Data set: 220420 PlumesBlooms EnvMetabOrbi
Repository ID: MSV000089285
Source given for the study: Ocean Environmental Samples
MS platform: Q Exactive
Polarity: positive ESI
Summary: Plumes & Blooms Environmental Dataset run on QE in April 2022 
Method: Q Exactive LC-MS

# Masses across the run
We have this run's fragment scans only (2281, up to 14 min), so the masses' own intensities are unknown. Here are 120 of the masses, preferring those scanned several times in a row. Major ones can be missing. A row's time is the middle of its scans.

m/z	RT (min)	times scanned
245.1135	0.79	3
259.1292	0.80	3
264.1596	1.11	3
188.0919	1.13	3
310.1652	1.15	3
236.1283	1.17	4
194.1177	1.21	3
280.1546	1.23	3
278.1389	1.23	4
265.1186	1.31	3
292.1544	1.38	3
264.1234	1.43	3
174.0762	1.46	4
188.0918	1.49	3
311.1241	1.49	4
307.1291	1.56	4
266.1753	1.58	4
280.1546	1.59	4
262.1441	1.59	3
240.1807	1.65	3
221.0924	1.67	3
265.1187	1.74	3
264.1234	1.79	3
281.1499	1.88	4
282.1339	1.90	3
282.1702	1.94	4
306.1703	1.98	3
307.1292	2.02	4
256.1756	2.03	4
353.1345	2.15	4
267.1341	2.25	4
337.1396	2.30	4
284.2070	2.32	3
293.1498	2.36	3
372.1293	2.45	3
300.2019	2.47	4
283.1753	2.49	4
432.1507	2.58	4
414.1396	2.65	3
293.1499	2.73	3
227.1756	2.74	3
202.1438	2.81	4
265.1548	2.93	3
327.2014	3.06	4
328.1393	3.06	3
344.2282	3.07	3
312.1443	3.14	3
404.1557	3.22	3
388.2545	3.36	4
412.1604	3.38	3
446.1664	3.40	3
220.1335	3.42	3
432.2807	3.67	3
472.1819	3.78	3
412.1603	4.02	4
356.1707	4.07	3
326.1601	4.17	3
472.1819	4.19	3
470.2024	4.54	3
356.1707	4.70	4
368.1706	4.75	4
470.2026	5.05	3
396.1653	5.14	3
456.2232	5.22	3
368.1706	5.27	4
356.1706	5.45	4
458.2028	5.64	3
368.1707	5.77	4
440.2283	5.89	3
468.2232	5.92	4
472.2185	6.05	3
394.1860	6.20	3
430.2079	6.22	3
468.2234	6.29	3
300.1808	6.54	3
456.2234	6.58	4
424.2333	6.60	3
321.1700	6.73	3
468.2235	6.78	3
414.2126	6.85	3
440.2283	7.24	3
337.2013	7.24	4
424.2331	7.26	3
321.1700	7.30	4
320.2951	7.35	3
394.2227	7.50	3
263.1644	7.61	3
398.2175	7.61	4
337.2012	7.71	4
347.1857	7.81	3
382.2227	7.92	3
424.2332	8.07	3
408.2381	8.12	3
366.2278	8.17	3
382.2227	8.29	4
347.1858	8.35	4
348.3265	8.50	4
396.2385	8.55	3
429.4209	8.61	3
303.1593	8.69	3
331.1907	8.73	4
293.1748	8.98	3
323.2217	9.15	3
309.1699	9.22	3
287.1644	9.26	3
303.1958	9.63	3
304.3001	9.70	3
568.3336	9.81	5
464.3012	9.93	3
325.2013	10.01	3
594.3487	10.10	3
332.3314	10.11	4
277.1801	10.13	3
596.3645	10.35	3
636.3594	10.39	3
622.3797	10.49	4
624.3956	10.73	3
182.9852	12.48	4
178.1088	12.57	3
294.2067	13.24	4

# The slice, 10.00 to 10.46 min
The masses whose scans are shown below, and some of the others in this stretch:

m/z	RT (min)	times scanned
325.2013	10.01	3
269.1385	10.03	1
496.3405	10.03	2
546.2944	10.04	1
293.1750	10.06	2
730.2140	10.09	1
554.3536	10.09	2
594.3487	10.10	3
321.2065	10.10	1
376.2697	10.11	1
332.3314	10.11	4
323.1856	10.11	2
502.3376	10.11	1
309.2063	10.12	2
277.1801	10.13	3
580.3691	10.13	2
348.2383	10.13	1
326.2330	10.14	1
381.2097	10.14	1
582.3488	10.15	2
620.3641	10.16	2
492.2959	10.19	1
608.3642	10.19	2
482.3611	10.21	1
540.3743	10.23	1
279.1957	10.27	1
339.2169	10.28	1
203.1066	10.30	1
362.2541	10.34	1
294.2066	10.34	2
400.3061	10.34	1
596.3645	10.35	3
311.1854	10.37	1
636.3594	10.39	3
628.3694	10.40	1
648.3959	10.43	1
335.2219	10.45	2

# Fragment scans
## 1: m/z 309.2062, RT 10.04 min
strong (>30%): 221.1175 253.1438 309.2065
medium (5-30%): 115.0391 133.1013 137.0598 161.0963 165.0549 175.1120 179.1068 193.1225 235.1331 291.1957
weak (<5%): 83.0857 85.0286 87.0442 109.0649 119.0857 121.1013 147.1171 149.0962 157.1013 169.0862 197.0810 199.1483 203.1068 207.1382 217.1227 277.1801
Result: Ion formula C18H29O4+; adduct and structure open.
Fragment ions: m/z 309.2065 C18H29O4+ (precursor) | m/z 291.1957 C18H27O3+ (loss of H2O) | m/z 253.1438 C14H21O4+ (loss of C4H8) | m/z 235.1331 C14H19O3+ (loss of C4H10O) | m/z 221.1175 C13H17O3+ (loss of C5H12O) | m/z 193.1225 C12H17O2+ (loss of C6H12O2) | m/z 179.1068 C11H15O2+ (loss of C7H14O2) | m/z 175.1120 C12H15O+ (loss of C6H14O3) | m/z 165.0549 C9H9O3+ (loss of C9H20O) | m/z 161.0963 C11H13O+ (loss of C7H16O3) | m/z 137.0598 C8H9O2+ (loss of C10H20O2) | m/z 133.1013 C10H13+ (loss of C8H16O4) | m/z 115.0391 C5H7O3+ (loss of C13H22O) | m/z 85.0286 C4H5O2+

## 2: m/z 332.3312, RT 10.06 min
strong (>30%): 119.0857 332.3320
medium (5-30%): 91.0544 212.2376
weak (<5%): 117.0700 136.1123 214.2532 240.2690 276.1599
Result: Ion formula C23H42N+; adduct and structure open. Likely class: Benzene and substituted derivatives.
Fragment ions: m/z 332.3320 C23H42N+ (precursor) | m/z 212.2376 C14H30N+ (loss of C9H12) | m/z 119.0857 C9H11+ | m/z 91.0544 C7H7+

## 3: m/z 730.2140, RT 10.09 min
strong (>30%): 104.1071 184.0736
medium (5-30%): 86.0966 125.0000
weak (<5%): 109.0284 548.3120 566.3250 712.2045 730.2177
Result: Low-mass fragments fit 104.1071 C5H14NO+, 86.0966 C5H12N+. Often a marker: 104.1071 (choline); isomers are possible.

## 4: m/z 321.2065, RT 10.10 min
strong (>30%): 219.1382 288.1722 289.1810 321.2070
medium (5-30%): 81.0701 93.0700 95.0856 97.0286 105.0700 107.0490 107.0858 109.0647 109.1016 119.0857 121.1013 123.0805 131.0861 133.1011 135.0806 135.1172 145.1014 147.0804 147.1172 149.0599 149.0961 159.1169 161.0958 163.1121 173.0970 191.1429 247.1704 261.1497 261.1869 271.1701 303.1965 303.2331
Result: Ion formula C19H29O4+; adduct and structure open.
Fragment ions: m/z 321.2070 C19H29O4+ (precursor) | m/z 303.1965 C19H27O3+ (loss of H2O) | m/z 289.1810 C18H25O3+ (loss of CH4O) | m/z 288.1722 C18H24O3+• | m/z 271.1701 C18H23O2+ | m/z 261.1497 C16H21O3+ (loss of C3H8O) | m/z 247.1704 C16H23O2+ (loss of C3H6O2) | m/z 219.1382 C14H19O2+ (loss of C5H10O2) | m/z 191.1429 C13H19O+ (loss of C6H10O3) | m/z 173.0970 C12H13O+ (loss of C7H16O3) | m/z 163.1121 C11H15O+ (loss of C8H14O3) | m/z 161.0958 C11H13O+ (loss of C8H16O3) | m/z 159.1169 C12H15+ (loss of C7H14O4) | m/z 149.0961 C10H13O+ (loss of C9H16O3) | m/z 149.0599 C9H9O2+ (loss of C10H20O2) | m/z 147.1172 C11H15+ (loss of C8H14O4) | m/z 147.0804 C10H11O+ (loss of C9H18O3) | m/z 145.1014 C11H13+ (loss of C8H16O4) | m/z 135.1172 C10H15+ (loss of C9H14O4) | m/z 135.0806 C9H11O+ (loss of C10H18O3) | m/z 133.1011 C10H13+ (loss of C9H16O4) | m/z 131.0861 C10H11+ (loss of C9H18O4) | m/z 123.0805 C8H11O+ (loss of C11H18O3) | m/z 121.1013 C9H13+ | m/z 119.0857 C9H11+ | m/z 109.1016 C8H13+ | m/z 109.0647 C7H9O+ | m/z 107.0858 C8H11+ | m/z 107.0490 C7H7O+ | m/z 105.0700 C8H9+ | m/z 97.0286 C5H5O2+ | m/z 95.0856 C7H11+ | m/z 93.0700 C7H9+ | m/z 81.0701 C6H9+

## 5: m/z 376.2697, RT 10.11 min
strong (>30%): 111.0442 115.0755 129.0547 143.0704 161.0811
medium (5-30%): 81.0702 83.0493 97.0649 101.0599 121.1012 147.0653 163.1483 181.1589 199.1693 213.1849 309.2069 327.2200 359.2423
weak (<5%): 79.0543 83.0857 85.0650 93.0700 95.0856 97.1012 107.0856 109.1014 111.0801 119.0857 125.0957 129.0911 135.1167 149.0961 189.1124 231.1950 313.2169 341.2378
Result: Likely formula C19H34O6 ([M+NH4]+, ion C19H38NO6+). Likely class: Fatty Acyls.
Fragment ions: m/z 359.2423 C19H35O6+ (loss of NH3) | m/z 309.2069 C18H29O4+ | m/z 213.1849 C13H25O2+ (loss of C6H13NO4) | m/z 199.1693 C12H23O2+ (loss of C7H15NO4) | m/z 181.1589 C12H21O+ (loss of C7H17NO5) | m/z 163.1483 C12H19+ | m/z 161.0811 C7H13O4+ | m/z 147.0653 C6H11O4+ | m/z 143.0704 C7H11O3+ | m/z 129.0547 C6H9O3+ | m/z 121.1012 C9H13+ | m/z 115.0755 C6H11O2+ | m/z 111.0442 C6H7O2+ | m/z 107.0856 C8H11+ | m/z 101.0599 C5H9O2+ | m/z 97.0649 C6H9O+ | m/z 83.0857 C6H11+ | m/z 83.0493 C5H7O+ | m/z 81.0702 C6H9+

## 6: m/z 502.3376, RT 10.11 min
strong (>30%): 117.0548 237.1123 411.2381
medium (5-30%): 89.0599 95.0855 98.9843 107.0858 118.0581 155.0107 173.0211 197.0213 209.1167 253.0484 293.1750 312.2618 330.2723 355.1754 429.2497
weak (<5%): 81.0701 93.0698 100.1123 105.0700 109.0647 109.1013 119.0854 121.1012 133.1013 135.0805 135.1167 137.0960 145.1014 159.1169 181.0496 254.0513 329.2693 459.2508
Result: Best ion formula, uncertain: C26H48NO8+.
Fragment ions: m/z 429.2497 C22H37O8+ (loss of C4H11N) | m/z 237.1123 C13H17O4+ | m/z 209.1167 C12H17O3+ | m/z 145.1014 C11H13+ | m/z 133.1013 C10H13+ | m/z 117.0548 C5H9O3+ | m/z 109.1013 C8H13+ | m/z 107.0858 C8H11+ | m/z 100.1123 C6H14N+ | m/z 95.0855 C7H11+ | m/z 89.0599 C4H9O2+ | m/z 81.0701 C6H9+

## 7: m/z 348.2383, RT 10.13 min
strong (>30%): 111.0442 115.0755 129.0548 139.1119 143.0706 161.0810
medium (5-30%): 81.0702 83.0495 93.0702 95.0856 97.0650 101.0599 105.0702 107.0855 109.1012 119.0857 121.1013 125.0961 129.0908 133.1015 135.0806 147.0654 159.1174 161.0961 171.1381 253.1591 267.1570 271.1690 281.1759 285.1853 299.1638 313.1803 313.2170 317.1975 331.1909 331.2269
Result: Likely formula C17H30O6 ([M+NH4]+, ion C17H34NO6+). Likely class: Fatty Acyls.
Fragment ions: m/z 281.1759 C16H25O4+ | m/z 171.1381 C10H19O2+ (loss of C7H15NO4) | m/z 161.0961 C11H13O+ | m/z 161.0810 C7H13O4+ (loss of C10H21NO2) | m/z 159.1174 C12H15+ | m/z 147.0654 C6H11O4+ | m/z 143.0706 C7H11O3+ | m/z 139.1119 C9H15O+ | m/z 135.0806 C9H11O+ | m/z 133.1015 C10H13+ | m/z 129.0908 C7H13O2+ | m/z 129.0548 C6H9O3+ | m/z 125.0961 C8H13O+ | m/z 121.1013 C9H13+ | m/z 119.0857 C9H11+ | m/z 115.0755 C6H11O2+ | m/z 111.0442 C6H7O2+ | m/z 109.1012 C8H13+ | m/z 107.0855 C8H11+ | m/z 105.0702 C8H9+ | m/z 101.0599 C5H9O2+ | m/z 97.0650 C6H9O+ | m/z 95.0856 C7H11+ | m/z 93.0702 C7H9+ | m/z 83.0495 C5H7O+ | m/z 81.0702 C6H9+

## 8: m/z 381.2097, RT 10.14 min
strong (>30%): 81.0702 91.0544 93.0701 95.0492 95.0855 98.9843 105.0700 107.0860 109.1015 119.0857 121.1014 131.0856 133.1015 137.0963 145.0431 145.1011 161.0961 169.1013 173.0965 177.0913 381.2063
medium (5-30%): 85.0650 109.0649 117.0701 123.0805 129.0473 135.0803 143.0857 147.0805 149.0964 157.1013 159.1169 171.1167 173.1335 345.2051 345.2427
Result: Low-mass fragments fit 171.1167 C13H15+, 169.1013 C13H13+, 159.1169 C12H15+, 157.1013 C12H13+, 149.0964 C10H13O+, 145.1011 C11H13+, 143.0857 C11H11+, 137.0963 C9H13O+, 135.0803 C9H11O+, 133.1015 C10H13+, 131.0856 C10H11+, 123.0805 C8H11O+, 121.1014 C9H13+, 119.0857 C9H11+, 117.0701 C9H9+, 109.1015 C8H13+, 109.0649 C7H9O+, 107.0860 C8H11+, 105.0700 C8H9+, 95.0855 C7H11+, 95.0492 C6H7O+, 93.0701 C7H9+, 91.0544 C7H7+, 85.0650 C5H9O+, 81.0702 C6H9+. Often a marker: 91.0544 (benzyl or tropylium); isomers are possible.

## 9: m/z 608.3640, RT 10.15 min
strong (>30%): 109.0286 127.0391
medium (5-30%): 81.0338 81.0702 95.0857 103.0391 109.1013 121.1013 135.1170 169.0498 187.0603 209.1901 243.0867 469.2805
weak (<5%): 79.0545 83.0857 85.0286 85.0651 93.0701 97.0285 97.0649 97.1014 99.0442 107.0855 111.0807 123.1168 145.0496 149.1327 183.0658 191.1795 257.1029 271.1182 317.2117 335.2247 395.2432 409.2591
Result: Likely formula C29H50O12 ([M+NH4]+, ion C29H54NO12+).
Fragment ions: m/z 317.2117 C20H29O3+ | m/z 243.0867 C11H15O6+ | m/z 209.1901 C14H25O+ | m/z 187.0603 C8H11O5+ | m/z 169.0498 C8H9O4+ | m/z 145.0496 C6H9O4+ | m/z 135.1170 C10H15+ | m/z 127.0391 C6H7O3+ | m/z 121.1013 C9H13+ | m/z 109.1013 C8H13+ | m/z 109.0286 C6H5O2+ | m/z 103.0391 C4H7O3+ | m/z 99.0442 C5H7O2+ | m/z 95.0857 C7H11+ | m/z 85.0651 C5H9O+ | m/z 83.0857 C6H11+ | m/z 81.0702 C6H9+ | m/z 81.0338 C5H5O+

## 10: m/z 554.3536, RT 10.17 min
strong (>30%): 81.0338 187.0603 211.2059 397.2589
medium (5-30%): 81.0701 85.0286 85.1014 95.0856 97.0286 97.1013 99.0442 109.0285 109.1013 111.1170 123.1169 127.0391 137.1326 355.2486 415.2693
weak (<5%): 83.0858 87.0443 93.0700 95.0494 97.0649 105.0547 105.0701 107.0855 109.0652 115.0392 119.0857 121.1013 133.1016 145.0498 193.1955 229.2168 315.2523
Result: Likely formula C26H48O11 ([M+NH4]+, ion C26H52NO11+). Likely class: Saccharolipids.
Fragment ions: m/z 211.2059 C14H27O+ | m/z 187.0603 C8H11O5+ | m/z 137.1326 C10H17+ | m/z 127.0391 C6H7O3+ | m/z 123.1169 C9H15+ | m/z 111.1170 C8H15+ | m/z 109.1013 C8H13+ | m/z 109.0285 C6H5O2+ | m/z 99.0442 C5H7O2+ | m/z 97.1013 C7H13+ | m/z 97.0286 C5H5O2+ | m/z 95.0856 C7H11+ | m/z 85.1014 C6H13+ | m/z 85.0286 C4H5O2+ | m/z 83.0858 C6H11+ | m/z 81.0701 C6H9+ | m/z 81.0338 C5H5O+

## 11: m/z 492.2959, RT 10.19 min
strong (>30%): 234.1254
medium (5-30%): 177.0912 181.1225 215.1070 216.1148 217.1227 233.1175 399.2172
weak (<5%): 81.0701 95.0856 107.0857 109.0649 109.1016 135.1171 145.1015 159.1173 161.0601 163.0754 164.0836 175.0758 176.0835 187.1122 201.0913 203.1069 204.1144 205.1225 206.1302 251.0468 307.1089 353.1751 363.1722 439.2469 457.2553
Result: Likely formula C27H38O7 ([M+NH4]+, ion C27H42NO7+).
Fragment ions: m/z 399.2172 C24H31O5+ | m/z 234.1254 C14H18O3+• | m/z 233.1175 C14H17O3+ | m/z 217.1227 C14H17O2+ | m/z 216.1148 C14H16O2+• | m/z 215.1070 C14H15O2+ | m/z 181.1225 C11H17O2+ | m/z 177.0912 C11H13O2+

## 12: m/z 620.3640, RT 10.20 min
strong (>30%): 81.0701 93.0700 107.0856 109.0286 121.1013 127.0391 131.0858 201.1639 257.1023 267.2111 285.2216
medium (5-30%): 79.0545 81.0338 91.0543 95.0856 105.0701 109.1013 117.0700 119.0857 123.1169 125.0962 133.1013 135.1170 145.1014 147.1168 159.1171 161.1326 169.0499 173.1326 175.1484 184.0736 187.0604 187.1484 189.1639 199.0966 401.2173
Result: Best ion formula, uncertain: C30H54NO12+.
Fragment ions: m/z 401.2173 C20H33O8+ | m/z 285.2216 C20H29O+ | m/z 267.2111 C20H27+ | m/z 257.1023 C12H17O6+ | m/z 201.1639 C15H21+ | m/z 199.0966 C10H15O4+ | m/z 189.1639 C14H21+ | m/z 187.1484 C14H19+ | m/z 187.0604 C8H11O5+ | m/z 175.1484 C13H19+ | m/z 173.1326 C13H17+ | m/z 169.0499 C8H9O4+ | m/z 161.1326 C12H17+ | m/z 159.1171 C12H15+ | m/z 147.1168 C11H15+ | m/z 145.1014 C11H13+ | m/z 135.1170 C10H15+ | m/z 133.1013 C10H13+ | m/z 131.0858 C10H11+ | m/z 127.0391 C6H7O3+ | m/z 125.0962 C8H13O+ | m/z 123.1169 C9H15+ | m/z 121.1013 C9H13+ | m/z 119.0857 C9H11+ | m/z 117.0700 C9H9+ | m/z 109.1013 C8H13+ | m/z 109.0286 C6H5O2+ | m/z 107.0856 C8H11+ | m/z 105.0701 C8H9+ | m/z 95.0856 C7H11+ | m/z 93.0700 C7H9+ | m/z 91.0543 C7H7+ | m/z 81.0701 C6H9+ | m/z 81.0338 C5H5O+ | m/z 79.0545 C6H7+

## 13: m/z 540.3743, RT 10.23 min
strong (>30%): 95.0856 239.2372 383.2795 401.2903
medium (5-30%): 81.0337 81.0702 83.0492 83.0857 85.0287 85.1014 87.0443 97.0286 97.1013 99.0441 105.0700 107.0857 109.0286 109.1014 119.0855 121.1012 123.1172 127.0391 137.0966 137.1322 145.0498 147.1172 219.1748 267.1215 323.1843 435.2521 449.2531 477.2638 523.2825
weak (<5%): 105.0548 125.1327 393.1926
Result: Likely formula C26H50O10 ([M+NH4]+, ion C26H54NO10+).
Fragment ions: m/z 239.2372 C16H31O+ | m/z 219.1748 C15H23O+ | m/z 147.1172 C11H15+ | m/z 145.0498 C6H9O4+ | m/z 137.1322 C10H17+ | m/z 137.0966 C9H13O+ | m/z 127.0391 C6H7O3+ | m/z 125.1327 C9H17+ | m/z 123.1172 C9H15+ | m/z 121.1012 C9H13+ | m/z 119.0855 C9H11+ | m/z 109.1014 C8H13+ | m/z 109.0286 C6H5O2+ | m/z 107.0857 C8H11+ | m/z 105.0700 C8H9+ | m/z 105.0548 C4H9O3+ | m/z 99.0441 C5H7O2+ | m/z 97.1013 C7H13+ | m/z 97.0286 C5H5O2+ | m/z 95.0856 C7H11+ | m/z 87.0443 C4H7O2+ | m/z 85.1014 C6H13+ | m/z 85.0287 C4H5O2+ | m/z 83.0857 C6H11+ | m/z 83.0492 C5H7O+ | m/z 81.0702 C6H9+ | m/z 81.0337 C5H5O+

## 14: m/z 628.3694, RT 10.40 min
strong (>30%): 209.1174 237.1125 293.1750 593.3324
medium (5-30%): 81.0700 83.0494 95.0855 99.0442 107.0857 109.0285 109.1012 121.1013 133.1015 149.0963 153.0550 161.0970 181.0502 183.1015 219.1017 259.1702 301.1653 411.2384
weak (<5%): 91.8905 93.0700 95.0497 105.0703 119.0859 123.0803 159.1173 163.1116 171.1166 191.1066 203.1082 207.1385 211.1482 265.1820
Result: Likely formula C32H50O11 ([M+NH4]+, ion C32H54NO11+).
Fragment ions: m/z 593.3324 C32H49O10+ (loss of H2O + NH3) | m/z 411.2384 C22H35O7+ | m/z 301.1653 C15H25O6+ | m/z 293.1750 C17H25O4+ | m/z 259.1702 C17H23O2+ | m/z 237.1125 C13H17O4+ | m/z 219.1017 C13H15O3+ | m/z 211.1482 C16H19+ | m/z 209.1174 C12H17O3+ | m/z 207.1385 C13H19O2+ | m/z 191.1066 C12H15O2+ | m/z 183.1015 C10H15O3+ | m/z 181.0502 C9H9O4+ | m/z 171.1166 C13H15+ | m/z 161.0970 C11H13O+ | m/z 153.0550 C8H9O3+ | m/z 149.0963 C10H13O+ | m/z 133.1015 C10H13+ | m/z 123.0803 C8H11O+ | m/z 121.1013 C9H13+ | m/z 119.0859 C9H11+ | m/z 109.1012 C8H13+ | m/z 109.0285 C6H5O2+ | m/z 107.0857 C8H11+ | m/z 105.0703 C8H9+ | m/z 99.0442 C5H7O2+ | m/z 95.0855 C7H11+ | m/z 95.0497 C6H7O+ | m/z 93.0700 C7H9+ | m/z 83.0494 C5H7O+ | m/z 81.0700 C6H9+

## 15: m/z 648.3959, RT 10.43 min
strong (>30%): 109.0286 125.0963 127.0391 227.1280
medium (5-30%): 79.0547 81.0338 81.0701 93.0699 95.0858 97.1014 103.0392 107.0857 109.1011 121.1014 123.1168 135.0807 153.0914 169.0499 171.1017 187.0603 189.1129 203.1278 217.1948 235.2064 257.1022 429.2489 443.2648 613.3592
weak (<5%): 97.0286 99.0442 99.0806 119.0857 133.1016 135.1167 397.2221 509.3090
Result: Likely formula C32H54O12 ([M+NH4]+, ion C32H58NO12+).
Fragment ions: m/z 613.3592 C32H53O11+ (loss of H2O + NH3) | m/z 443.2648 C23H39O8+ | m/z 429.2489 C22H37O8+ | m/z 397.2221 C21H33O7+ | m/z 257.1022 C12H17O6+ | m/z 235.2064 C16H27O+ | m/z 227.1280 C12H19O4+ | m/z 217.1948 C16H25+ | m/z 203.1278 C10H19O4+ | m/z 189.1129 C9H17O4+ | m/z 187.0603 C8H11O5+ | m/z 171.1017 C9H15O3+ | m/z 169.0499 C8H9O4+ | m/z 153.0914 C9H13O2+ | m/z 135.1167 C10H15+ | m/z 135.0807 C9H11O+ | m/z 133.1016 C10H13+ | m/z 127.0391 C6H7O3+ | m/z 125.0963 C8H13O+ | m/z 123.1168 C9H15+ | m/z 121.1014 C9H13+ | m/z 109.1011 C8H13+ | m/z 109.0286 C6H5O2+ | m/z 107.0857 C8H11+ | m/z 103.0392 C4H7O3+ | m/z 99.0442 C5H7O2+ | m/z 97.1014 C7H13+ | m/z 97.0286 C5H5O2+ | m/z 95.0858 C7H11+ | m/z 93.0699 C7H9+ | m/z 81.0701 C6H9+ | m/z 81.0338 C5H5O+ | m/z 79.0547 C6H7+

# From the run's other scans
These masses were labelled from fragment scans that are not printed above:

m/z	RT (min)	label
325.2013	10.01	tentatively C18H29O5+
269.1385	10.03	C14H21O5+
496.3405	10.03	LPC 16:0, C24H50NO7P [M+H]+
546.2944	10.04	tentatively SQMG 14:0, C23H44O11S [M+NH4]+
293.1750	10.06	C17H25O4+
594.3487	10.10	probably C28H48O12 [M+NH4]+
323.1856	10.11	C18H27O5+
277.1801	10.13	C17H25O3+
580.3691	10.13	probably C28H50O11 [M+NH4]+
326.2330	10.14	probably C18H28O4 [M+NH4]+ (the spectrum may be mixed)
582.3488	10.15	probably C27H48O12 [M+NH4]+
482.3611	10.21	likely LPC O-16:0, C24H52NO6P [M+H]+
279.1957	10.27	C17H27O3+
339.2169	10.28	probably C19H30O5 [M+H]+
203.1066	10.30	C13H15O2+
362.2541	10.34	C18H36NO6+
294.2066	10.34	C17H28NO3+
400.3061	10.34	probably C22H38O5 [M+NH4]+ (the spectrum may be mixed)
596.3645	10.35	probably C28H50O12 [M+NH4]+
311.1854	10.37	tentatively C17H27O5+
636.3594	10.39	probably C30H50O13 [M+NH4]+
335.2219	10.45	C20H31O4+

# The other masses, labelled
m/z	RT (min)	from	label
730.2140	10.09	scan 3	unassigned
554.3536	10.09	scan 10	probably C26H48O11 [M+NH4]+
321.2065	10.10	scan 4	C19H29O4+
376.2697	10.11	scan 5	probably C19H34O6 [M+NH4]+
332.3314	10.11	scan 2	C23H42N+
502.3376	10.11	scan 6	tentatively C26H48NO8+
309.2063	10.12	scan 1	C18H29O4+
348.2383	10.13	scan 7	probably C17H30O6 [M+NH4]+
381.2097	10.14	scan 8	unassigned
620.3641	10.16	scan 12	tentatively C30H54NO12+
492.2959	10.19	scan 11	probably C27H38O7 [M+NH4]+
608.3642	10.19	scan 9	probably C29H50O12 [M+NH4]+
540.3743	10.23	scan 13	probably C26H50O10 [M+NH4]+
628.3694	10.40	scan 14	probably C32H50O11 [M+NH4]+
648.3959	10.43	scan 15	probably C32H54O12 [M+NH4]+